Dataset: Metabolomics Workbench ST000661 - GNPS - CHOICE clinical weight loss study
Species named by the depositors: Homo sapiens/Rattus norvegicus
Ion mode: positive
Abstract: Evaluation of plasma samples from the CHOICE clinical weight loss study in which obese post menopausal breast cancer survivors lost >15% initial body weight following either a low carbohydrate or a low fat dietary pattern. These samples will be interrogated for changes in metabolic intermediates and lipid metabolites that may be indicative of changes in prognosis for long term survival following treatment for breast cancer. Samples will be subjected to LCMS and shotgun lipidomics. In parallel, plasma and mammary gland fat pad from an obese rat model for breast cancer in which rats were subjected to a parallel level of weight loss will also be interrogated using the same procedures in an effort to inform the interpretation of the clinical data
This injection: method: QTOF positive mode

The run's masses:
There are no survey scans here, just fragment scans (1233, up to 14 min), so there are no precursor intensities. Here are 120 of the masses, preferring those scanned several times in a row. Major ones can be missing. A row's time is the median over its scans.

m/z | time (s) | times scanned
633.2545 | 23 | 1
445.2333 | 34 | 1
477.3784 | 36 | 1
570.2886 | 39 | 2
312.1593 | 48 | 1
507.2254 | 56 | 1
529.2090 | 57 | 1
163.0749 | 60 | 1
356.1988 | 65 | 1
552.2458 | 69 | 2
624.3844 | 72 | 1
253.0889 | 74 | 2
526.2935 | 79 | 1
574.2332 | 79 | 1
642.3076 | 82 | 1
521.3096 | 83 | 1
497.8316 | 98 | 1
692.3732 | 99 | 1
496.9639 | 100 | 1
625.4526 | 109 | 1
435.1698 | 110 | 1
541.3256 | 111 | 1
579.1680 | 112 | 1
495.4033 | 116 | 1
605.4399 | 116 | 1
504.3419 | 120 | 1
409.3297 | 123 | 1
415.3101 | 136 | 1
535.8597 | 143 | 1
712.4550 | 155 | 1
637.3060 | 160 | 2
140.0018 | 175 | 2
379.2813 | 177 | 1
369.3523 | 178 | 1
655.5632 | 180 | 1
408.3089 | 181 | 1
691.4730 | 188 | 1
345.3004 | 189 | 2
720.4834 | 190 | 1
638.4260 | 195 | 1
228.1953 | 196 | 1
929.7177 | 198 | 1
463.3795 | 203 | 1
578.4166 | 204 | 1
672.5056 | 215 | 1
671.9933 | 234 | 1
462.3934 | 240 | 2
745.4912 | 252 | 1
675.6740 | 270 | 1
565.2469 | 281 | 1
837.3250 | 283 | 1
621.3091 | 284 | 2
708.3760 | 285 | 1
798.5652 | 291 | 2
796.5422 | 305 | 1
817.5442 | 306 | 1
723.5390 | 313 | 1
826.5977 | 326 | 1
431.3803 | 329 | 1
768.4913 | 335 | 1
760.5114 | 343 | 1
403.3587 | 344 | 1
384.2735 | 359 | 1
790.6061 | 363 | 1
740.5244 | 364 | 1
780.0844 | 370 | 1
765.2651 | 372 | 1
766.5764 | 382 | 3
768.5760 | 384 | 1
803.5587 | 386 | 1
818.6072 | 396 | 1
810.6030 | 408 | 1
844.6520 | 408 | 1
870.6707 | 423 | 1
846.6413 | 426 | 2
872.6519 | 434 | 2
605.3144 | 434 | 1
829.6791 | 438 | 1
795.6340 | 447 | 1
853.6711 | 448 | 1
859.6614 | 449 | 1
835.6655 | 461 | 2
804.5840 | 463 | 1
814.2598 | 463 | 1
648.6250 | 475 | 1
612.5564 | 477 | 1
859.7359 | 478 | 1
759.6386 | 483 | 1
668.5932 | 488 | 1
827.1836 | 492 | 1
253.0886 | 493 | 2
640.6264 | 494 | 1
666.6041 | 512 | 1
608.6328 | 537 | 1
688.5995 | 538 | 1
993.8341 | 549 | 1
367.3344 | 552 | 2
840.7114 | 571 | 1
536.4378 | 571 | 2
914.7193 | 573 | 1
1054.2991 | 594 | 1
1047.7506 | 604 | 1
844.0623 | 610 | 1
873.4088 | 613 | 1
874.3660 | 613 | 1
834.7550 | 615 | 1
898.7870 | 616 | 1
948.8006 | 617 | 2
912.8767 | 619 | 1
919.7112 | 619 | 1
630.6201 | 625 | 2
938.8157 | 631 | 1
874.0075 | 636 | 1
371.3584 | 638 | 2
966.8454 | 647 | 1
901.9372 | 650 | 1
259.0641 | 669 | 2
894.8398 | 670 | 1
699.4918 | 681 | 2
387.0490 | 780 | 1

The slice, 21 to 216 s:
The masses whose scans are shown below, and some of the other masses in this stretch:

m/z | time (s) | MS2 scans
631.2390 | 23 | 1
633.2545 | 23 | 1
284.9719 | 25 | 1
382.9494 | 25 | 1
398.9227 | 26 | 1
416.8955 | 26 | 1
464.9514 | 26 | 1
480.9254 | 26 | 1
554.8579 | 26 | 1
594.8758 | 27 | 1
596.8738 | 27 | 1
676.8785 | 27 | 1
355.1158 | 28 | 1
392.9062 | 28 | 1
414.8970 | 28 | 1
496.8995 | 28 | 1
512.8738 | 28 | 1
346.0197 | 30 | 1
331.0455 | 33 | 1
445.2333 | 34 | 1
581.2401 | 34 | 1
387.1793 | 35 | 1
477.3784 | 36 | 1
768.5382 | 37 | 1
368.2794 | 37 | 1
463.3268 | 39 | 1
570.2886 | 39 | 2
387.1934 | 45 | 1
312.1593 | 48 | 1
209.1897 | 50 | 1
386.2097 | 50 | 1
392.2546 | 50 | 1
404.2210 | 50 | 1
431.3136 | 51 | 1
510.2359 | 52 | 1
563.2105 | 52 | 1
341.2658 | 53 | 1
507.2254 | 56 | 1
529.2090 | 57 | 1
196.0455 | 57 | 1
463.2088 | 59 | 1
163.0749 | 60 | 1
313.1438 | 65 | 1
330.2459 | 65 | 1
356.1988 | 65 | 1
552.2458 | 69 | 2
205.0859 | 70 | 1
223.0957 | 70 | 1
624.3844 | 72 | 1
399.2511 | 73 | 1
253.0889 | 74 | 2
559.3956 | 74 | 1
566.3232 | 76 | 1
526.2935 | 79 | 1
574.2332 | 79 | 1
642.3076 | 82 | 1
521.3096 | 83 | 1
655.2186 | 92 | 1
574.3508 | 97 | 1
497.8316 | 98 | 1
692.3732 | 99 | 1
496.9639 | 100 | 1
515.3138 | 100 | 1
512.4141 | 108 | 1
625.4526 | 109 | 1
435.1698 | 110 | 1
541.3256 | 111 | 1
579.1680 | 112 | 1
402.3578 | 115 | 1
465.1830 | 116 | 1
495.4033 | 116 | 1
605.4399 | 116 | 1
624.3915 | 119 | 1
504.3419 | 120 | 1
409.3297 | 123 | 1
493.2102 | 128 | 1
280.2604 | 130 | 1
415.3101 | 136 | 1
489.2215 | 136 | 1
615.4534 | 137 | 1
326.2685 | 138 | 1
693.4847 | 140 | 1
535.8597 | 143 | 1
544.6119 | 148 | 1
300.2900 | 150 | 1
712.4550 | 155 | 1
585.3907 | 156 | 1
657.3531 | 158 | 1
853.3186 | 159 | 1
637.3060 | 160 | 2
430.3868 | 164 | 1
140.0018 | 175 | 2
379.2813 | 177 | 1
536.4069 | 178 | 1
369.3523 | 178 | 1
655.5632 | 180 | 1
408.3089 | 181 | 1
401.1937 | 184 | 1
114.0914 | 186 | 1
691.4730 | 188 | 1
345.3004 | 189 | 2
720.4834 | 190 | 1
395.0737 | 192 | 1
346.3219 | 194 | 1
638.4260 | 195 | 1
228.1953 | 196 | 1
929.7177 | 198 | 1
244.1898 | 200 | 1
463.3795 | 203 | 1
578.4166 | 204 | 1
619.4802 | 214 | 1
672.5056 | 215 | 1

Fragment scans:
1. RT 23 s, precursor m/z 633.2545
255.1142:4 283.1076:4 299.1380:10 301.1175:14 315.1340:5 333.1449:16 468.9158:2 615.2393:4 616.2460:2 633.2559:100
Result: Ion C33H37N4O9+, likely [M+H]+ of C33H36N4O9; structure open.
Annotated peaks: 633.2559 = precursor; 333.1449 = C17H21N2O5+; 315.1340 = C17H19N2O4+; 301.1175 = C13H19NO7+•; 299.1380 = C14H21NO6+•; 283.1076 = C16H15N2O3+; 255.1142 = C15H15N2O2+

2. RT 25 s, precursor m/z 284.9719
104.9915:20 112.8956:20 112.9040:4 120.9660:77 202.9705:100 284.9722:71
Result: Likely inorganic or metal-containing ion.

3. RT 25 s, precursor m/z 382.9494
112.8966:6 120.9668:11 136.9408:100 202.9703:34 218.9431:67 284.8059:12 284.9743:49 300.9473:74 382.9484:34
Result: Likely inorganic or metal-containing ion.

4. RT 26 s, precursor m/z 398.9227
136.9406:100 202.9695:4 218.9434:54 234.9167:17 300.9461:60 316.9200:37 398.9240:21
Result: Likely inorganic or metal-containing ion.

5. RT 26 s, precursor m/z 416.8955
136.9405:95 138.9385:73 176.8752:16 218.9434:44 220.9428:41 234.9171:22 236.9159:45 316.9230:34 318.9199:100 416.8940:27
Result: Likely inorganic or metal-containing ion.

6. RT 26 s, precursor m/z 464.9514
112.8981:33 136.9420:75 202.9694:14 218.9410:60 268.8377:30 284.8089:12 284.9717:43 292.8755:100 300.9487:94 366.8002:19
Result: Likely inorganic or metal-containing ion.

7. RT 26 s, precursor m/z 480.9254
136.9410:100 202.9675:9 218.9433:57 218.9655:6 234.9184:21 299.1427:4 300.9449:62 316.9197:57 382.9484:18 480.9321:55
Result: Likely inorganic or metal-containing ion.

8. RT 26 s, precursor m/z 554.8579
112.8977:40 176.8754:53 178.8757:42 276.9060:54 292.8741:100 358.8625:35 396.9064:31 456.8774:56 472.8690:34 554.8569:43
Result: Likely inorganic or metal-containing ion. This scan alone may not settle the call.

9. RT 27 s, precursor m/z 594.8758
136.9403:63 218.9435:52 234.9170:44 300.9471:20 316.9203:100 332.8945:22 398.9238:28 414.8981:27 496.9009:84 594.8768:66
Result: Likely inorganic or metal-containing ion.

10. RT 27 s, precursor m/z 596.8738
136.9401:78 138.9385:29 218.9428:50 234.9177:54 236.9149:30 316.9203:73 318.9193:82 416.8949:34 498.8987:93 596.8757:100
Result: Likely inorganic or metal-containing ion.

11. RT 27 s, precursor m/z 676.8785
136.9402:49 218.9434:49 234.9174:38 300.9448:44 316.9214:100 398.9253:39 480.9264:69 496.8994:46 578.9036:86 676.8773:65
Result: Likely inorganic or metal-containing ion.

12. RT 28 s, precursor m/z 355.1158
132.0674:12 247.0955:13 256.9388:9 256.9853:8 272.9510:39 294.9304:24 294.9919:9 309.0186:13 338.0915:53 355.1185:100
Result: Losses from the precursor: NH3 to 338.0915.

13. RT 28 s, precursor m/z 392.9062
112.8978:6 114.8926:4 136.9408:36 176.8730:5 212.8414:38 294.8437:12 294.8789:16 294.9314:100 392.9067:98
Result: Likely inorganic or metal-containing ion.

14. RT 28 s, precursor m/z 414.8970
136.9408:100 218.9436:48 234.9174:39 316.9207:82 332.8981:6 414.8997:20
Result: Likely inorganic or metal-containing ion.

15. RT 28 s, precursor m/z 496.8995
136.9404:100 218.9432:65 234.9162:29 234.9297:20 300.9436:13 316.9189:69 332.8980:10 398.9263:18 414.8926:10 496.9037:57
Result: Likely inorganic or metal-containing ion.

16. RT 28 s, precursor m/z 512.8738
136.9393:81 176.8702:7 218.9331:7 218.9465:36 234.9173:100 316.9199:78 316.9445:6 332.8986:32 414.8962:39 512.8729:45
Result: Likely inorganic or metal-containing ion.

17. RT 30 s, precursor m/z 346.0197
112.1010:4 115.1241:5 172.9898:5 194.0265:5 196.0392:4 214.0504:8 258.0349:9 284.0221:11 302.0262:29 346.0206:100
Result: Likely metal adduct ion.

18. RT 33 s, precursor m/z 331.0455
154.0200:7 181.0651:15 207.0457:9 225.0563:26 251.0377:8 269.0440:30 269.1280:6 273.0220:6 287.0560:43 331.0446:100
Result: Losses from the precursor: CO2 to 287.0560. Formula candidates: C13H13N2NaO5P+ 0.38.

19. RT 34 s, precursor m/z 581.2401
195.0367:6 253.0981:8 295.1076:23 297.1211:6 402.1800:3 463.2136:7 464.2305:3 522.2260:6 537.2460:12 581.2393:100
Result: Ion C33H33N4O6+, likely [M+H]+ of C33H32N4O6; structure open. Class: Tetrapyrroles and derivatives.
Annotated peaks: 581.2393 = precursor; 522.2260 = C31H30N4O4+•; 402.1800 = C21H26N2O6+•; 297.1211 = C12H17N4O5+; 295.1076 = C17H15N2O3+; 253.0981 = C15H13N2O2+

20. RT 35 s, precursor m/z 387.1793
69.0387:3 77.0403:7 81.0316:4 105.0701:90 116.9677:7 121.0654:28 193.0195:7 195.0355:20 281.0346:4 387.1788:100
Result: Fragments with one fitting formula: 121.0654 C8H9O+, 105.0701 C8H9+.

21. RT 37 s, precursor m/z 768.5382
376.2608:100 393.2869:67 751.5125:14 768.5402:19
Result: Tentatively CC(C)(C)C(=O)Nc1cc(NC(=O)C(C)(C)C)cc(NC(=O)C(C)(C)C)c1 (C21H33N3O3, [2M+NH4]+). This ion alone may not settle the call.
Annotated peaks: 768.5402 = precursor; 751.5125 = C42H67N6O6+; 393.2869 = C21H37N4O3+; 376.2608 = C21H34N3O3+

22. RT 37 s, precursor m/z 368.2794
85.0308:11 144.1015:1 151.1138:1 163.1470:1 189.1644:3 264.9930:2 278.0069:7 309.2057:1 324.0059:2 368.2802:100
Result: Best ion formula, uncertain: C21H38NO4+.

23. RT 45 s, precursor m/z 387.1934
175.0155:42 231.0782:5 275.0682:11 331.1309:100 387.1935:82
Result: Losses from the precursor: C4H8 to 331.1309. Formula candidates: C19H32O6P+ 0.50; C24H28NaO3+ 0.10.

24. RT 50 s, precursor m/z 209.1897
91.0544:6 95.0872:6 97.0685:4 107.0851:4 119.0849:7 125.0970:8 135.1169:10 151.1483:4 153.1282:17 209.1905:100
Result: The ion is C14H25O+. This scan alone may not settle the call.
Possible structures for C14H26O2 [M+H-H2O]+ (probability): 2,4,7,9-Tetramethyl-5-decyne-4,7-diol, CC(C)CC(C)(O)C#CC(C)(O)CC(C)C (0.14); something else (0.86)
Annotated peaks: 209.1905 = precursor; 153.1282 = C10H17O+; 151.1483 = C11H19+; 135.1169 = C10H15+; 125.0970 = C8H13O+; 107.0851 = C8H11+; 91.0544 = C7H7+

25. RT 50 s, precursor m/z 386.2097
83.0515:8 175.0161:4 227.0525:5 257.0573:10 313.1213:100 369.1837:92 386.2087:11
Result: Best ion formula, uncertain: C19H33NO5P+.
Annotated peaks: 386.2087 = precursor; 369.1837 = C19H30O5P+; 313.1213 = C15H22O5P+; 257.0573 = C11H14O5P+

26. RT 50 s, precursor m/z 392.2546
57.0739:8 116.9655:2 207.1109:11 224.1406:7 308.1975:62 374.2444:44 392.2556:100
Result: Ion C21H34N3O4+, likely [M+H]+ of C21H33N3O4; structure open.
Possible structures for C21H33N3O4 [M+H]+ (probability): CC(C)(C)C(=O)Nc1cc(NC(=O)C(C)(C)C)c(O)c(NC(=O)C(C)(C)C)c1 (in silico) (0.19); something else (0.81)
Annotated peaks: 392.2556 = precursor; 374.2444 = C21H32N3O3+; 308.1975 = C16H26N3O3+; 224.1406 = C11H18N3O2+

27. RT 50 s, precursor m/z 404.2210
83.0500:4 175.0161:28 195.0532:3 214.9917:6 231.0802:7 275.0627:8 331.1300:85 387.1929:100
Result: Likely metal adduct ion.

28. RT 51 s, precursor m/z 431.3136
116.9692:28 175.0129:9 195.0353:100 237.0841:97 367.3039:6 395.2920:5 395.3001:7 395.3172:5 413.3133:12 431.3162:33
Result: Best ion formula, uncertain: C27H43O4+. This scan alone may not settle the call. Much of the strong signal is not assigned to this ion.

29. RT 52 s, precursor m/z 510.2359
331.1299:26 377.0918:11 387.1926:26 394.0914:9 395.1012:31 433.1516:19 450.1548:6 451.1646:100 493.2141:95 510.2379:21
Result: Best ion formula, uncertain: C22H42NO8P2+. This scan alone may not settle the call.
Annotated peaks: 510.2379 = precursor; 493.2141 = C22H39O8P2+; 451.1646 = C19H33O8P2+; 395.1012 = C15H25O8P2+

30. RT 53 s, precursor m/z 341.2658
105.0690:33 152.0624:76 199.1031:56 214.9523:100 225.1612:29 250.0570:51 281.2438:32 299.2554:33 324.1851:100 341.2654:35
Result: Losses from the precursor: C2H2O to 299.2554.

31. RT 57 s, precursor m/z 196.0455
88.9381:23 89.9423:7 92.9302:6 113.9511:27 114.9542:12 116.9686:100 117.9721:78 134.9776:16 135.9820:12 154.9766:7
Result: Likely inorganic or metal-containing ion.

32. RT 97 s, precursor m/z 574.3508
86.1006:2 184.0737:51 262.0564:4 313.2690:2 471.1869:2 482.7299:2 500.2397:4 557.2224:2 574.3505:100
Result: Formula candidates: C29H53NO8P+ 0.39.

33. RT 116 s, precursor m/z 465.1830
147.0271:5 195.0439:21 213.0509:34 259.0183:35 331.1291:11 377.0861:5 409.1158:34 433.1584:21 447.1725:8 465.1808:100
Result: Losses from the precursor: H2O to 447.1725, CH4O to 433.1584.

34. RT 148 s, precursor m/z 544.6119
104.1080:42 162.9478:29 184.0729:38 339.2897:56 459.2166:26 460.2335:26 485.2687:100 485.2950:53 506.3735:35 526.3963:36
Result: Fragments with one fitting formula: 104.1080 C5H14NO+. Commonly read as 104.1080 (choline), though other structures fit.

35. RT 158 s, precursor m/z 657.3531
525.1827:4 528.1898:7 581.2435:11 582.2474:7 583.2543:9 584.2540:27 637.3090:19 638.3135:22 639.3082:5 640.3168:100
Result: Not annotated.

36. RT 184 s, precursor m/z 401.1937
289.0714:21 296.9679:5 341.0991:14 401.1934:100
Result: Best ion formula, uncertain: C21H30NaO6+.

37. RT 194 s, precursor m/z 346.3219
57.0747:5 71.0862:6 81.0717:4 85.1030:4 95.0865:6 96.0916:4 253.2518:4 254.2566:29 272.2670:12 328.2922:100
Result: Fragments with one fitting formula: 95.0865 C7H11+, 71.0862 C5H11+.

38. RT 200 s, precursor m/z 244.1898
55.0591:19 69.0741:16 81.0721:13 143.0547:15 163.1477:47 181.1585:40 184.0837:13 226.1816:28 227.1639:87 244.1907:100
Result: The ion is C13H26NO3+. This ion alone may not settle the call.
Annotated peaks: 244.1907 = precursor; 227.1639 = C13H23O3+; 226.1816 = C13H24NO2+; 181.1585 = C12H21O+; 163.1477 = C12H19+

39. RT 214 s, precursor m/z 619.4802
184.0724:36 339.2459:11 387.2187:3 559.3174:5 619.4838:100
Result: [M+H]+ of SM 28:1;O2, C33H67N2O6P (rule-based lipid annotation). Sum composition; the individual chains are not resolved.

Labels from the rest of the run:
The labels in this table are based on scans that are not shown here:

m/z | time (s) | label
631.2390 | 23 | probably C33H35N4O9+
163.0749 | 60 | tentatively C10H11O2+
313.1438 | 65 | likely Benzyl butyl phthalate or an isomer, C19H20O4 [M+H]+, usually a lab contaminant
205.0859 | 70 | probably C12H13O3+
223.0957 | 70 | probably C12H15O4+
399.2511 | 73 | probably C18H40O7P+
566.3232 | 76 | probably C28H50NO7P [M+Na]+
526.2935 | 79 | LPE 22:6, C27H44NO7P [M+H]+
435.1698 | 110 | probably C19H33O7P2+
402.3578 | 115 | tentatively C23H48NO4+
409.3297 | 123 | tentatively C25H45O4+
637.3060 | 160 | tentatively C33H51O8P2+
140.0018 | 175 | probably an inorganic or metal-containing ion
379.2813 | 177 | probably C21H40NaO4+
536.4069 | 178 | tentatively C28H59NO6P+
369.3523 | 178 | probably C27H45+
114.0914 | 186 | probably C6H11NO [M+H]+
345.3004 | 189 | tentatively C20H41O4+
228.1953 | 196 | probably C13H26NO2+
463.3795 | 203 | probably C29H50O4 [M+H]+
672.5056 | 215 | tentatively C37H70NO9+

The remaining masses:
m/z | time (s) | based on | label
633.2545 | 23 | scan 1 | probably C33H36N4O9 [M+H]+
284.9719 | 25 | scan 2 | probably an inorganic or metal-containing ion
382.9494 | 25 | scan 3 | probably an inorganic or metal-containing ion
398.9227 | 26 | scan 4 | probably an inorganic or metal-containing ion
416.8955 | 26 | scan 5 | probably an inorganic or metal-containing ion
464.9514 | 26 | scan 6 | probably an inorganic or metal-containing ion
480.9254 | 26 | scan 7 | probably an inorganic or metal-containing ion
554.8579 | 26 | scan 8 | probably an inorganic or metal-containing ion
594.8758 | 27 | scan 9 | probably an inorganic or metal-containing ion
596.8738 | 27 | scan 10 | probably an inorganic or metal-containing ion
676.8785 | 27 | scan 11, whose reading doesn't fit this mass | unlabelled
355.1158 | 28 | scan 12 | unlabelled
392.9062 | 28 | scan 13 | probably an inorganic or metal-containing ion
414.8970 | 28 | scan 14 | probably an inorganic or metal-containing ion
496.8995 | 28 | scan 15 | probably an inorganic or metal-containing ion
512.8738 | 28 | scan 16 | probably an inorganic or metal-containing ion
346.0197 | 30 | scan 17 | probably a metal adduct ion
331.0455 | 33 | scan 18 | unlabelled
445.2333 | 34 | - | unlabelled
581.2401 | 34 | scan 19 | probably C33H32N4O6 [M+H]+
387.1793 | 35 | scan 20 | unlabelled
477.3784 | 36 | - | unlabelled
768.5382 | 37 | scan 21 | tentatively CC(C)(C)C(=O)Nc1cc(NC(=O)C(C)(C)C)cc(NC(=O)C(C)(C)C)c1, C21H33N3O3 [2M+NH4]+, usually a lab contaminant
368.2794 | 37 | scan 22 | tentatively C21H38NO4+
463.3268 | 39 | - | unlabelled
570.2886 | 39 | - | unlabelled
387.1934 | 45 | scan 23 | unlabelled
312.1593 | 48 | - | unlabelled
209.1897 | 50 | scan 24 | probably C14H25O+
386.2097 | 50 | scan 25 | tentatively C19H33NO5P+
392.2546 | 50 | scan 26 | probably C21H33N3O4 [M+H]+
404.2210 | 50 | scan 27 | probably a metal adduct ion
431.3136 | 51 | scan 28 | tentatively C27H43O4+ (the spectrum may be mixed)
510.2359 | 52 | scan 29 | tentatively C22H42NO8P2+
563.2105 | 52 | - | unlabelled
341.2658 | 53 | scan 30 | unlabelled
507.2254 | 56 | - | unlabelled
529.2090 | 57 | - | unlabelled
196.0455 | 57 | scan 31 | probably an inorganic or metal-containing ion
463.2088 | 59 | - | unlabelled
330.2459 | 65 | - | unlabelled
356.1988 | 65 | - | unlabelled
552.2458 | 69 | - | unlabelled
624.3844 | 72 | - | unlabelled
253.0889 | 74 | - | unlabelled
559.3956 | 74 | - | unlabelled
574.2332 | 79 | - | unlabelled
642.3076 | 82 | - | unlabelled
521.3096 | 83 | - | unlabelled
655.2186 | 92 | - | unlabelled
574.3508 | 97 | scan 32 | unlabelled
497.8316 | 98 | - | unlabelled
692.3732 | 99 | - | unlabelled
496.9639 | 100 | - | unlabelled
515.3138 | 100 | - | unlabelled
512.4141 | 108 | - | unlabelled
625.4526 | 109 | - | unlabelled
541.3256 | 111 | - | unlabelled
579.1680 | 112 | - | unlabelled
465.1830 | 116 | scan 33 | unlabelled
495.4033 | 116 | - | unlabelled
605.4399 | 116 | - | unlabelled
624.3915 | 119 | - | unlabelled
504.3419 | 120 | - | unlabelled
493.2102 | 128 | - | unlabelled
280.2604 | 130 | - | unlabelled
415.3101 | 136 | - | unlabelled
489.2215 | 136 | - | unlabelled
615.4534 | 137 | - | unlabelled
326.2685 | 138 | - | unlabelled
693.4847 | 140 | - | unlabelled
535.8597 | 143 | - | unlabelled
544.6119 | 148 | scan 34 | unlabelled
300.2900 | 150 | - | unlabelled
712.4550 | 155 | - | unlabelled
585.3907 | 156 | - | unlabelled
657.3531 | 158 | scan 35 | unlabelled
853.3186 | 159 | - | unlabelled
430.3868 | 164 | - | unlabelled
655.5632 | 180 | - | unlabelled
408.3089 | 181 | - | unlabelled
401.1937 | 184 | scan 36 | tentatively C21H30NaO6+
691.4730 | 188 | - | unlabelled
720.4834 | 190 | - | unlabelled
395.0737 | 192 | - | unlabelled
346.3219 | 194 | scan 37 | unlabelled
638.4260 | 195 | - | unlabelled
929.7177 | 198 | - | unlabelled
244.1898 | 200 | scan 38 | probably C13H26NO3+
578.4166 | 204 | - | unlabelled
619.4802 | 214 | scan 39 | SM 28:1;O2, C33H67N2O6P [M+H]+